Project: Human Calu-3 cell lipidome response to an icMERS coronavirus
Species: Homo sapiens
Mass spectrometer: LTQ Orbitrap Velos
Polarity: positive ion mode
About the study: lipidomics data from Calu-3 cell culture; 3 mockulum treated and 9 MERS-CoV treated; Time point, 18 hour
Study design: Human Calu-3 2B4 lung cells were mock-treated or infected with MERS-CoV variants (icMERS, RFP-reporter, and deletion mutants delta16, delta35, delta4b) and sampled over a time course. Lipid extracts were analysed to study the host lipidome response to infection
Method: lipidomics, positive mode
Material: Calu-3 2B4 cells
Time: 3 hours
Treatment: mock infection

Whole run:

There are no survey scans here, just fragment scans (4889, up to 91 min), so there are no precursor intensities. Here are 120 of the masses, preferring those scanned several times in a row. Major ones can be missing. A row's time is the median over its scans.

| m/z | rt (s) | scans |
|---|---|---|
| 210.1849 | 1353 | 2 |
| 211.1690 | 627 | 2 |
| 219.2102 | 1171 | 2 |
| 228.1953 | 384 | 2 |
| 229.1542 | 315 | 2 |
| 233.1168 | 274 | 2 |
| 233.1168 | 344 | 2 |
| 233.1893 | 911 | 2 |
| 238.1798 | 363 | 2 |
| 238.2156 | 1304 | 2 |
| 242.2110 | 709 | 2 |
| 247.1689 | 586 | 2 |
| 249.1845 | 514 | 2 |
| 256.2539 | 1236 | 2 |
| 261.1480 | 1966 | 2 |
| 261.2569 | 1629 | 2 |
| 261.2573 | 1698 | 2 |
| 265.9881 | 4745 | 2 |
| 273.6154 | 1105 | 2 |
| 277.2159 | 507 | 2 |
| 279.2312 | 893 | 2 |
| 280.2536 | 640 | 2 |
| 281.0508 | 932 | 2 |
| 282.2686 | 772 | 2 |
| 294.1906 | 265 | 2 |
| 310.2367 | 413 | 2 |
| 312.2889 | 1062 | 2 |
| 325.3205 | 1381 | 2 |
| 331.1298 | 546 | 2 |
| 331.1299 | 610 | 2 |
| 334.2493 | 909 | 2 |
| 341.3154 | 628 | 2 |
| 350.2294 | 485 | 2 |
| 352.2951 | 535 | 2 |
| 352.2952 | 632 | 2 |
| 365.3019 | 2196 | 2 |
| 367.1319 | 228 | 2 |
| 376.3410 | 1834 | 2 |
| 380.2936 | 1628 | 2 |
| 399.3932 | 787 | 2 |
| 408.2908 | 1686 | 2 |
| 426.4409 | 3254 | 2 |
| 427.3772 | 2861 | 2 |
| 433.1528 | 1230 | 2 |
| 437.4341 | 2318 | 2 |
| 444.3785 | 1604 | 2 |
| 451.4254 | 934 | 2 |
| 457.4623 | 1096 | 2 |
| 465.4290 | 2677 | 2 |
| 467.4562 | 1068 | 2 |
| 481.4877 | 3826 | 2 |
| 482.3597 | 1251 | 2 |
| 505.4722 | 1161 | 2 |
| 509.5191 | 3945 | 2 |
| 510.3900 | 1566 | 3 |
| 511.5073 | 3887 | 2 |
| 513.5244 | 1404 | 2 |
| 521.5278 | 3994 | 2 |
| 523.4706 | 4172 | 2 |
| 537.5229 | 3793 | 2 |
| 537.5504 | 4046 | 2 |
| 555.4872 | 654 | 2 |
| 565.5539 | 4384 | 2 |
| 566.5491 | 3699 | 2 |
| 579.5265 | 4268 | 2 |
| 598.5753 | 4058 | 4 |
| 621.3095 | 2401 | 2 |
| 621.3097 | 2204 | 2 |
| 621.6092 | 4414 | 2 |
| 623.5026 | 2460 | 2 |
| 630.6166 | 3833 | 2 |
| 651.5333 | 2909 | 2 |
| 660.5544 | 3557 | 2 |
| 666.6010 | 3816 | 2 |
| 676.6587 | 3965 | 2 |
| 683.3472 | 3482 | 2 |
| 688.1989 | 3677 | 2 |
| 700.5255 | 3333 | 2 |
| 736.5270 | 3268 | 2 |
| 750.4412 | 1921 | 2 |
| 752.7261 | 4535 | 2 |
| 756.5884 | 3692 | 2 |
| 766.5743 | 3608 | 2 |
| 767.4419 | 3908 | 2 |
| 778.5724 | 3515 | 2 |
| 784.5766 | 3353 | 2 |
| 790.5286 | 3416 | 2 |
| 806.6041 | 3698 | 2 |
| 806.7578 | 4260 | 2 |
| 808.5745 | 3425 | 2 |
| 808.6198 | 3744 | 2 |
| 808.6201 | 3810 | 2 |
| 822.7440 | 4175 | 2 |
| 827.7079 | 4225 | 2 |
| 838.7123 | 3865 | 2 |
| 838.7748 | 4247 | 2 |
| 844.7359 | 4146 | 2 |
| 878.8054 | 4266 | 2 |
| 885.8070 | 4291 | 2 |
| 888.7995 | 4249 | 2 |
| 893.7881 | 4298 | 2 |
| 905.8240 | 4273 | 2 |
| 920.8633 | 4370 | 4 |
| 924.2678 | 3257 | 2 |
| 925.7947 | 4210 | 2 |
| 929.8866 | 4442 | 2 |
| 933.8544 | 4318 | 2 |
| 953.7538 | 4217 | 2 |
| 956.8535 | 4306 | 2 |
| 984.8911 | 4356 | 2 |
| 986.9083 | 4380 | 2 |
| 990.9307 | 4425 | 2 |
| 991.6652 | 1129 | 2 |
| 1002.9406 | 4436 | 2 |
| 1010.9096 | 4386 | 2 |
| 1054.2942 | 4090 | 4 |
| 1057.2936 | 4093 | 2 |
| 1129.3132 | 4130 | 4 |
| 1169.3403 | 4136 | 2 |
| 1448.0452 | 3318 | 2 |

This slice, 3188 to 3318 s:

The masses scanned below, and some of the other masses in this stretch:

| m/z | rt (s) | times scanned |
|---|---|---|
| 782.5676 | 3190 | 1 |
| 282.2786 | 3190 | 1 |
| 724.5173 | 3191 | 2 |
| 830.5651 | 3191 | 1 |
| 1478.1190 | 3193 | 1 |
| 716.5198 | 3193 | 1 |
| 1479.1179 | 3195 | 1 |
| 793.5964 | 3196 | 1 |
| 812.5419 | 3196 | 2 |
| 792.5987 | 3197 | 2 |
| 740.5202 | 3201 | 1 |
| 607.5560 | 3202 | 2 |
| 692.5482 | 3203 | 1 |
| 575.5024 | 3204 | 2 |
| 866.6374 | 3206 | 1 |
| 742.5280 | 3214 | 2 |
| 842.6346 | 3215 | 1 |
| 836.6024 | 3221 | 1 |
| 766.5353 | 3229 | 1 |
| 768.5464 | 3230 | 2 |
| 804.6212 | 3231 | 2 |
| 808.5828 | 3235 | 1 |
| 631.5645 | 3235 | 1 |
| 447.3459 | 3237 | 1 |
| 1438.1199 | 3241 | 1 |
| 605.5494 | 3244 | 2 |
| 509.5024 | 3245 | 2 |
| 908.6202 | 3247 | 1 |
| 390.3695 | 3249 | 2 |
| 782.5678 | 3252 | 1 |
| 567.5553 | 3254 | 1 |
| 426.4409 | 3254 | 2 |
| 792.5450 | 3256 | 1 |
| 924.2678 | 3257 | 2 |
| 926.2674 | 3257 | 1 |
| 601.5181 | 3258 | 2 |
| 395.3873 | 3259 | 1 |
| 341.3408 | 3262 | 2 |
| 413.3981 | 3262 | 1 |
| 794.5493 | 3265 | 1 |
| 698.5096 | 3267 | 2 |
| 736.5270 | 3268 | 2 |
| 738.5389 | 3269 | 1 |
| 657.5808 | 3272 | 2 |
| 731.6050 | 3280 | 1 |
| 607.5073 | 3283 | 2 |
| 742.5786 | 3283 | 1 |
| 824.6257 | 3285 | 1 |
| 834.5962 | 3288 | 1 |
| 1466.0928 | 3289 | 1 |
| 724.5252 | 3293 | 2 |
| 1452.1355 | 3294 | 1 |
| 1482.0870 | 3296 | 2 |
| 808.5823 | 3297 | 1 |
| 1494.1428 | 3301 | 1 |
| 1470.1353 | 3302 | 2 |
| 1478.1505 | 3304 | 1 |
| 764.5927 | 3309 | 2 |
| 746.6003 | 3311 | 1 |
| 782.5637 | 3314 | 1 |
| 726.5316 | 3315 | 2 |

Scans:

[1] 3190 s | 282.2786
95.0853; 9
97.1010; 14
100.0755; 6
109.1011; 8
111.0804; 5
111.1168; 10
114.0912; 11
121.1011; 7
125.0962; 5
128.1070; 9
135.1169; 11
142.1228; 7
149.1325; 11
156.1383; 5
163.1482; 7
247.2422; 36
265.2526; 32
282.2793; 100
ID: A weak lead: FA 18:1 amide, C18H35NO, [M+H]+.
Peak formulas, by exact mass:
  95.0853 = C7H11+
  97.1010 = C7H13+
  100.0755 = C5H10NO+
  109.1011 = C8H13+
  111.0804 = C7H11O+
  111.1168 = C8H15+
  114.0912 = C6H12NO+
  121.1011 = C9H13+
  125.0962 = C8H13O+
  128.1070 = C7H14NO+
  135.1169 = C10H15+
  142.1228 = C8H16NO+
  149.1325 = C11H17+
  156.1383 = C9H18NO+
  247.2422 = C18H31+ loss of H2O + NH3
  265.2526 = C18H33O+ loss of NH3
  282.2793 = C18H36NO+ precursor

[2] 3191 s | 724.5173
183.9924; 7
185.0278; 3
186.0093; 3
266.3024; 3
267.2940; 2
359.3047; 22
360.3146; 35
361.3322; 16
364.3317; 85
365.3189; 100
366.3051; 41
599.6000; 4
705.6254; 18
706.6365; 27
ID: Ion formula probably C41H73NO7P+. The selected precursor is its M+2 isotope peak.

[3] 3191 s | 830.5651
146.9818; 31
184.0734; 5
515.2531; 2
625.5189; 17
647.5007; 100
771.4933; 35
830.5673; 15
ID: C46H82NNaO8P+; most likely C46H82NO8P as [M+Na]+. No structure assigned. Likely class: Glycerophospholipids.
Peak formulas, by exact mass:
  146.9818 = C2H5NaO4P+
  625.5189 = C41H69O4+
  771.4933 = C43H73NaO8P+ loss of C3H9N
  830.5673 = C46H82NNaO8P+ precursor

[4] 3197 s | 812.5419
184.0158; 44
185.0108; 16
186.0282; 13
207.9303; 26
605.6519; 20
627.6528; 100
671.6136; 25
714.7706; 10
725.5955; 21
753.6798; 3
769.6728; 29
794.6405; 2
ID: Ion formula probably C44H79NO10P+. Some main peaks are unassigned, so the spectrum may be mixed.

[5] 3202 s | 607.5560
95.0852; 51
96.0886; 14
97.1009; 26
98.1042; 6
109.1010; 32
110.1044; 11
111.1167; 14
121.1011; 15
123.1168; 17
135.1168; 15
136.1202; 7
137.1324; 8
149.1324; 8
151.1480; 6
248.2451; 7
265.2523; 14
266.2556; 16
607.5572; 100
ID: Fragments with one fitting formula: 151.1480 C11H19+, 149.1324 C11H17+, 137.1324 C10H17+, 135.1168 C10H15+, 123.1168 C9H15+, 121.1011 C9H13+, 111.1167 C8H15+, 109.1010 C8H13+, 97.1009 C7H13+, 95.0852 C7H11+. Formula candidates: C41H71N2O+, score 0.11.

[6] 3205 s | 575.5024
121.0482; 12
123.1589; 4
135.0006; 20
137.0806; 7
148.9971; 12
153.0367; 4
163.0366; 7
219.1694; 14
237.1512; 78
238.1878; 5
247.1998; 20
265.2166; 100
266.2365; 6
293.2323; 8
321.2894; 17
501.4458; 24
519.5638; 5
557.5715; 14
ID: Ion formula probably C37H67O4+. Some main peaks are unassigned, so the spectrum may be mixed.

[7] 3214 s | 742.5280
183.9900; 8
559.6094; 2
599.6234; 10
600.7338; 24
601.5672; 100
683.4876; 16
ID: Ion formula probably C41H75NO8P+. The selected precursor is its M+2 isotope peak.

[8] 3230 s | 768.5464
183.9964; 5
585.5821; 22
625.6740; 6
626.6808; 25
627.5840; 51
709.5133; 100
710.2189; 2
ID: Ion formula probably C41H80NNaO8P+. Likely class: Glycerophospholipids. This scan alone may not settle the call.
Peak formulas, by exact mass:
  585.5821 = C37H77O4+
  627.5840 = C39H80O3P+

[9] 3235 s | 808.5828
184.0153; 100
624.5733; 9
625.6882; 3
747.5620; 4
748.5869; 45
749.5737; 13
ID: C46H83NO8P+; most likely C46H82NO8P as [M+H]+. No structure assigned. This scan alone may not settle the call.
Peak formulas, by exact mass:
  184.0153 = C7H7NO3P+
  624.5733 = C42H74NO2+
  749.5737 = C44H80NO6P+•

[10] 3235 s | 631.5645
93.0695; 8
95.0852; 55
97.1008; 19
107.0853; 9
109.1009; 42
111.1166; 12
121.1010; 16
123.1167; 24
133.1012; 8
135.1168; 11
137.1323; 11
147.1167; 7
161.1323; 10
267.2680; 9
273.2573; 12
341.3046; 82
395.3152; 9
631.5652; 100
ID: C41H75O4+; most likely C41H76O5 as [M+H-H2O]+. No structure assigned. Likely class: Glycerolipids.
Peak formulas, by exact mass:
  93.0695 = C7H9+
  95.0852 = C7H11+
  97.1008 = C7H13+
  107.0853 = C8H11+
  109.1009 = C8H13+
  111.1166 = C8H15+
  121.1010 = C9H13+
  123.1167 = C9H15+
  133.1012 = C10H13+
  135.1168 = C10H15+
  137.1323 = C10H17+
  147.1167 = C11H15+
  161.1323 = C12H17+
  267.2680 = C18H35O+
  273.2573 = C20H33+
  341.3046 = C21H41O3+
  395.3152 = C24H43O4+
  631.5652 = C41H75O4+ precursor

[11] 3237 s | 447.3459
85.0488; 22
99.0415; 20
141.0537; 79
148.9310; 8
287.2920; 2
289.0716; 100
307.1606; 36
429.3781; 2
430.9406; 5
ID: Ion formula probably C28H47O4+. This scan alone may not settle the call. Some main peaks are unassigned, so the spectrum may be mixed.

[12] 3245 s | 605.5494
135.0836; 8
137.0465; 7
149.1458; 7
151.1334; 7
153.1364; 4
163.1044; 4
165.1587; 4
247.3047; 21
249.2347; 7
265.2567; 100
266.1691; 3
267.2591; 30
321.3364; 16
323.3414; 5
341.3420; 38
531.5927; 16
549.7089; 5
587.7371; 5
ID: Ion formula probably C39H73O4+. Some main peaks are unassigned, so the spectrum may be mixed.

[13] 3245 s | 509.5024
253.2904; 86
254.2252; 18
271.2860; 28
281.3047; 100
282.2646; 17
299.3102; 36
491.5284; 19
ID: The ion is C32H65N2O2+. This scan alone may not settle the call. Some main peaks are unassigned, so the spectrum may be mixed.

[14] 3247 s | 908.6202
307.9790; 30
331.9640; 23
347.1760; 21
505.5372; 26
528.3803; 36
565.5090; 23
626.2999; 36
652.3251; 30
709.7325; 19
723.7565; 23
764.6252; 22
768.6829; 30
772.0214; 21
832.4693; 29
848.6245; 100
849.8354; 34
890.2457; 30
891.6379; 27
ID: Ion formula probably C47H91NO13P+.

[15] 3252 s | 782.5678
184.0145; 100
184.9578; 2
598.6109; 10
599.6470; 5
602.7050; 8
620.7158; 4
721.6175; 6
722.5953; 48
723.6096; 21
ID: Ion formula probably C44H81NO8P+. Likely class: Glycerophospholipids. This scan alone may not settle the call.

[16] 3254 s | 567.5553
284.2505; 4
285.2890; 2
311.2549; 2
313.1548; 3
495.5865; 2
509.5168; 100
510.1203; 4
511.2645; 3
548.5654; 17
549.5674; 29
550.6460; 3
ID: Reads as inorganic or metal-containing ion. This scan alone may not settle the call.

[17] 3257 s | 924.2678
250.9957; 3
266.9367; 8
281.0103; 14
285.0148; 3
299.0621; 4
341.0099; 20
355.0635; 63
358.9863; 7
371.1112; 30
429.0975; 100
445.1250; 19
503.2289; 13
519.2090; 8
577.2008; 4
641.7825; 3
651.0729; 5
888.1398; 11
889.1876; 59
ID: Reads as siloxane background ion. This scan alone may not settle the call.

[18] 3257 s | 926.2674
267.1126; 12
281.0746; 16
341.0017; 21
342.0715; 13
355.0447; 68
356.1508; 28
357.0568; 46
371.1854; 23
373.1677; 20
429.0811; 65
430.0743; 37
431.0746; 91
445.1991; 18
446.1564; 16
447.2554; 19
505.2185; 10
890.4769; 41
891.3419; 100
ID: Reads as siloxane background ion. This scan alone may not settle the call.

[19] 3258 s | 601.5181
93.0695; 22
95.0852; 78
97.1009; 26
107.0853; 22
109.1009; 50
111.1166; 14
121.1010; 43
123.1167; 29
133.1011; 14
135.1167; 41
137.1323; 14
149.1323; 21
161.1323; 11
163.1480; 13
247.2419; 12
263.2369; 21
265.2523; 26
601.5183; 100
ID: C39H69O4+; most likely C39H70O5 as [M+H-H2O]+. No structure assigned.
Peak formulas, by exact mass:
  93.0695 = C7H9+
  95.0852 = C7H11+
  97.1009 = C7H13+
  107.0853 = C8H11+
  109.1009 = C8H13+
  111.1166 = C8H15+
  121.1010 = C9H13+
  123.1167 = C9H15+
  133.1011 = C10H13+
  135.1167 = C10H15+
  137.1323 = C10H17+
  149.1323 = C11H17+
  161.1323 = C12H17+
  163.1480 = C12H19+
  247.2419 = C18H31+
  263.2369 = C18H31O+
  265.2523 = C18H33O+
  601.5183 = C39H69O4+ precursor

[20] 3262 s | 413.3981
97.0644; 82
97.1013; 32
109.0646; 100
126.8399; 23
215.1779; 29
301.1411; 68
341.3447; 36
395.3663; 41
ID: Ion formula probably C26H53O3+. This scan alone may not settle the call.
Peak formulas, by exact mass:
  97.0644 = C6H9O+
  97.1013 = C7H13+
  109.0646 = C7H9O+

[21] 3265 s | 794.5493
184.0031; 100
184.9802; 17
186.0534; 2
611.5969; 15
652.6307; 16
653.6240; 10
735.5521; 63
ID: Ion formula probably C45H79NO8P+. The selected precursor is its M+2 isotope peak.

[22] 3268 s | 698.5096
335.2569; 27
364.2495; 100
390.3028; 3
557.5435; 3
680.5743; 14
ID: Ion formula probably C39H73NO7P+.

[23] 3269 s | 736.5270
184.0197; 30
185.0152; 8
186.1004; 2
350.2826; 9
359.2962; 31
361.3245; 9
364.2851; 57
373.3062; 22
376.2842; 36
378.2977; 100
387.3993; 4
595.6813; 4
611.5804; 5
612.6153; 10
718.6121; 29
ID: Ion formula probably C42H75NO7P+. This scan alone may not settle the call.

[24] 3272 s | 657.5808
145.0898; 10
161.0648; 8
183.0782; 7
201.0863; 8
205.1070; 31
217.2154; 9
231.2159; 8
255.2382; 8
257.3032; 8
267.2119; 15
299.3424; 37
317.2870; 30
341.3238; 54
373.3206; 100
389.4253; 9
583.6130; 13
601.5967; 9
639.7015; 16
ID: The ion is C43H77O4+. This scan alone may not settle the call. Some main peaks are unassigned, so the spectrum may be mixed.

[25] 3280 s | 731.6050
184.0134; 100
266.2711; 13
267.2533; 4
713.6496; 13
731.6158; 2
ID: The ion is C41H84N2O6P+. This scan alone may not settle the call.

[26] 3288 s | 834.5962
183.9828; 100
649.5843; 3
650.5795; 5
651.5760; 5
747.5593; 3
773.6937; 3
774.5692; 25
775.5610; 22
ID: Ion formula probably C48H85NO8P+. This scan alone may not settle the call. Some main peaks are unassigned, so the spectrum may be mixed.

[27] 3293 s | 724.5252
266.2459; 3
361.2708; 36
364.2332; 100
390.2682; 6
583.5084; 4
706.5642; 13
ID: Ion formula probably C41H75NO7P+.

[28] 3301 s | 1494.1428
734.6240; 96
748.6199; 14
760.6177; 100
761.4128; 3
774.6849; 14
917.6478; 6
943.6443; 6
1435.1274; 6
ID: Ion formula probably C80H164N2NaO16P2+. Another ion of the same compound would help confirm this. Some main peaks are unassigned, so the spectrum may be mixed.

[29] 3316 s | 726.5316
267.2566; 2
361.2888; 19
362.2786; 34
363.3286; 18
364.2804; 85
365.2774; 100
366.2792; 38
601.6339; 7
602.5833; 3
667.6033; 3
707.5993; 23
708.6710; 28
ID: Ion formula probably C41H75NO7P+. The selected precursor is its M+2 isotope peak.

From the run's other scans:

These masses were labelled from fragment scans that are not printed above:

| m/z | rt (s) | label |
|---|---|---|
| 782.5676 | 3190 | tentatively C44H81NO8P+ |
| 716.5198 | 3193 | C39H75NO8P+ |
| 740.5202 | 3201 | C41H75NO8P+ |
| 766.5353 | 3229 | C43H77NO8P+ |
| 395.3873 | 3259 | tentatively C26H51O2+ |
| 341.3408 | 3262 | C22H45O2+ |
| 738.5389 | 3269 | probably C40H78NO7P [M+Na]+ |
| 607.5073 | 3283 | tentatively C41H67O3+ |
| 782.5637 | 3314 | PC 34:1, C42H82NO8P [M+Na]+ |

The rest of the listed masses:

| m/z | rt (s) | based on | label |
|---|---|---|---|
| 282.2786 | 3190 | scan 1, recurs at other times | tentatively FA 18:1 amide, C18H35NO [M+H]+, usually a lab contaminant (perhaps background, or a peak's tail) |
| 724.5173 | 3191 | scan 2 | perhaps an isotope peak of C41H73NO7P+ |
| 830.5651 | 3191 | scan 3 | probably C46H82NO8P [M+Na]+ |
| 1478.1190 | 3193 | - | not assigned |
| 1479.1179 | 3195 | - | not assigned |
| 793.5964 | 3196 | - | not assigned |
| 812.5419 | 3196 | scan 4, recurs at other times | tentatively C44H79NO10P+ (the spectrum may be mixed) (perhaps background, or a peak's tail) |
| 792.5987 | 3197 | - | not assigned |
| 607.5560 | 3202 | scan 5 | not assigned |
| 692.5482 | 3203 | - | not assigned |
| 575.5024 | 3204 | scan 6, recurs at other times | tentatively C37H67O4+ (the spectrum may be mixed) (perhaps background, or a peak's tail) |
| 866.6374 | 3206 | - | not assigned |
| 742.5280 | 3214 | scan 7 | perhaps an isotope peak of C41H75NO8P+ |
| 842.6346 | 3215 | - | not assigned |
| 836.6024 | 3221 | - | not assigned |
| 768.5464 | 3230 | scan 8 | tentatively C41H80NNaO8P+ |
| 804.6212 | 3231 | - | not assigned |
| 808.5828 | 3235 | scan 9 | probably C46H82NO8P [M+H]+ |
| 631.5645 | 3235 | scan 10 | probably C41H76O5 [M+H-H2O]+ |
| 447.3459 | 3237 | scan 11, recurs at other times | tentatively C28H47O4+ (the spectrum may be mixed) (perhaps background, or a peak's tail) |
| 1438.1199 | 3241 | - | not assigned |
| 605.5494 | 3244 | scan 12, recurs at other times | tentatively C39H73O4+ (the spectrum may be mixed) (perhaps background, or a peak's tail) |
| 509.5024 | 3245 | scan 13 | probably C32H65N2O2+ (the spectrum may be mixed) |
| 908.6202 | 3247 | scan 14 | tentatively C47H91NO13P+ |
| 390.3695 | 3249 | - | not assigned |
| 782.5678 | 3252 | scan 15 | tentatively C44H81NO8P+ |
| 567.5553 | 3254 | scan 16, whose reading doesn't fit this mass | not assigned |
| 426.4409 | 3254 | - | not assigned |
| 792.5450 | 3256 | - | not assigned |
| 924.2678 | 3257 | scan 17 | probably a siloxane background ion |
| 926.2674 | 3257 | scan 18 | probably a siloxane background ion |
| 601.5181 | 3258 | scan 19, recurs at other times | probably C39H70O5 [M+H-H2O]+ (perhaps background, or a peak's tail) |
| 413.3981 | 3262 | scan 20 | tentatively C26H53O3+ |
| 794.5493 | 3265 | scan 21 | perhaps an isotope peak of C45H79NO8P+ |
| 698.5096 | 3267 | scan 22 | tentatively C39H73NO7P+ |
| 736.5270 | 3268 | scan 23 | tentatively C42H75NO7P+ |
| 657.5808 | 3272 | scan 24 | probably C43H77O4+ (the spectrum may be mixed) |
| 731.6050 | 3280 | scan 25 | probably C41H84N2O6P+ |
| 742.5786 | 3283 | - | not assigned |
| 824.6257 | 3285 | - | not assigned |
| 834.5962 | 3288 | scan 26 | tentatively C48H85NO8P+ (the spectrum may be mixed) |
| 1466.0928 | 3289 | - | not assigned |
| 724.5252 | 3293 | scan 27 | tentatively C41H75NO7P+ |
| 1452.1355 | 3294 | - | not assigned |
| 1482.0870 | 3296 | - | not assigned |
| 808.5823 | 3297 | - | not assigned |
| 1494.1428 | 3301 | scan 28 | tentatively C80H164N2NaO16P2+ (the spectrum may be mixed) |
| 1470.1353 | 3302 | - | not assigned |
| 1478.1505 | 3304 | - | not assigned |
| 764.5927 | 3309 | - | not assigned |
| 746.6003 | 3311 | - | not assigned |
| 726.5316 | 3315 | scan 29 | perhaps an isotope peak of C41H75NO7P+ |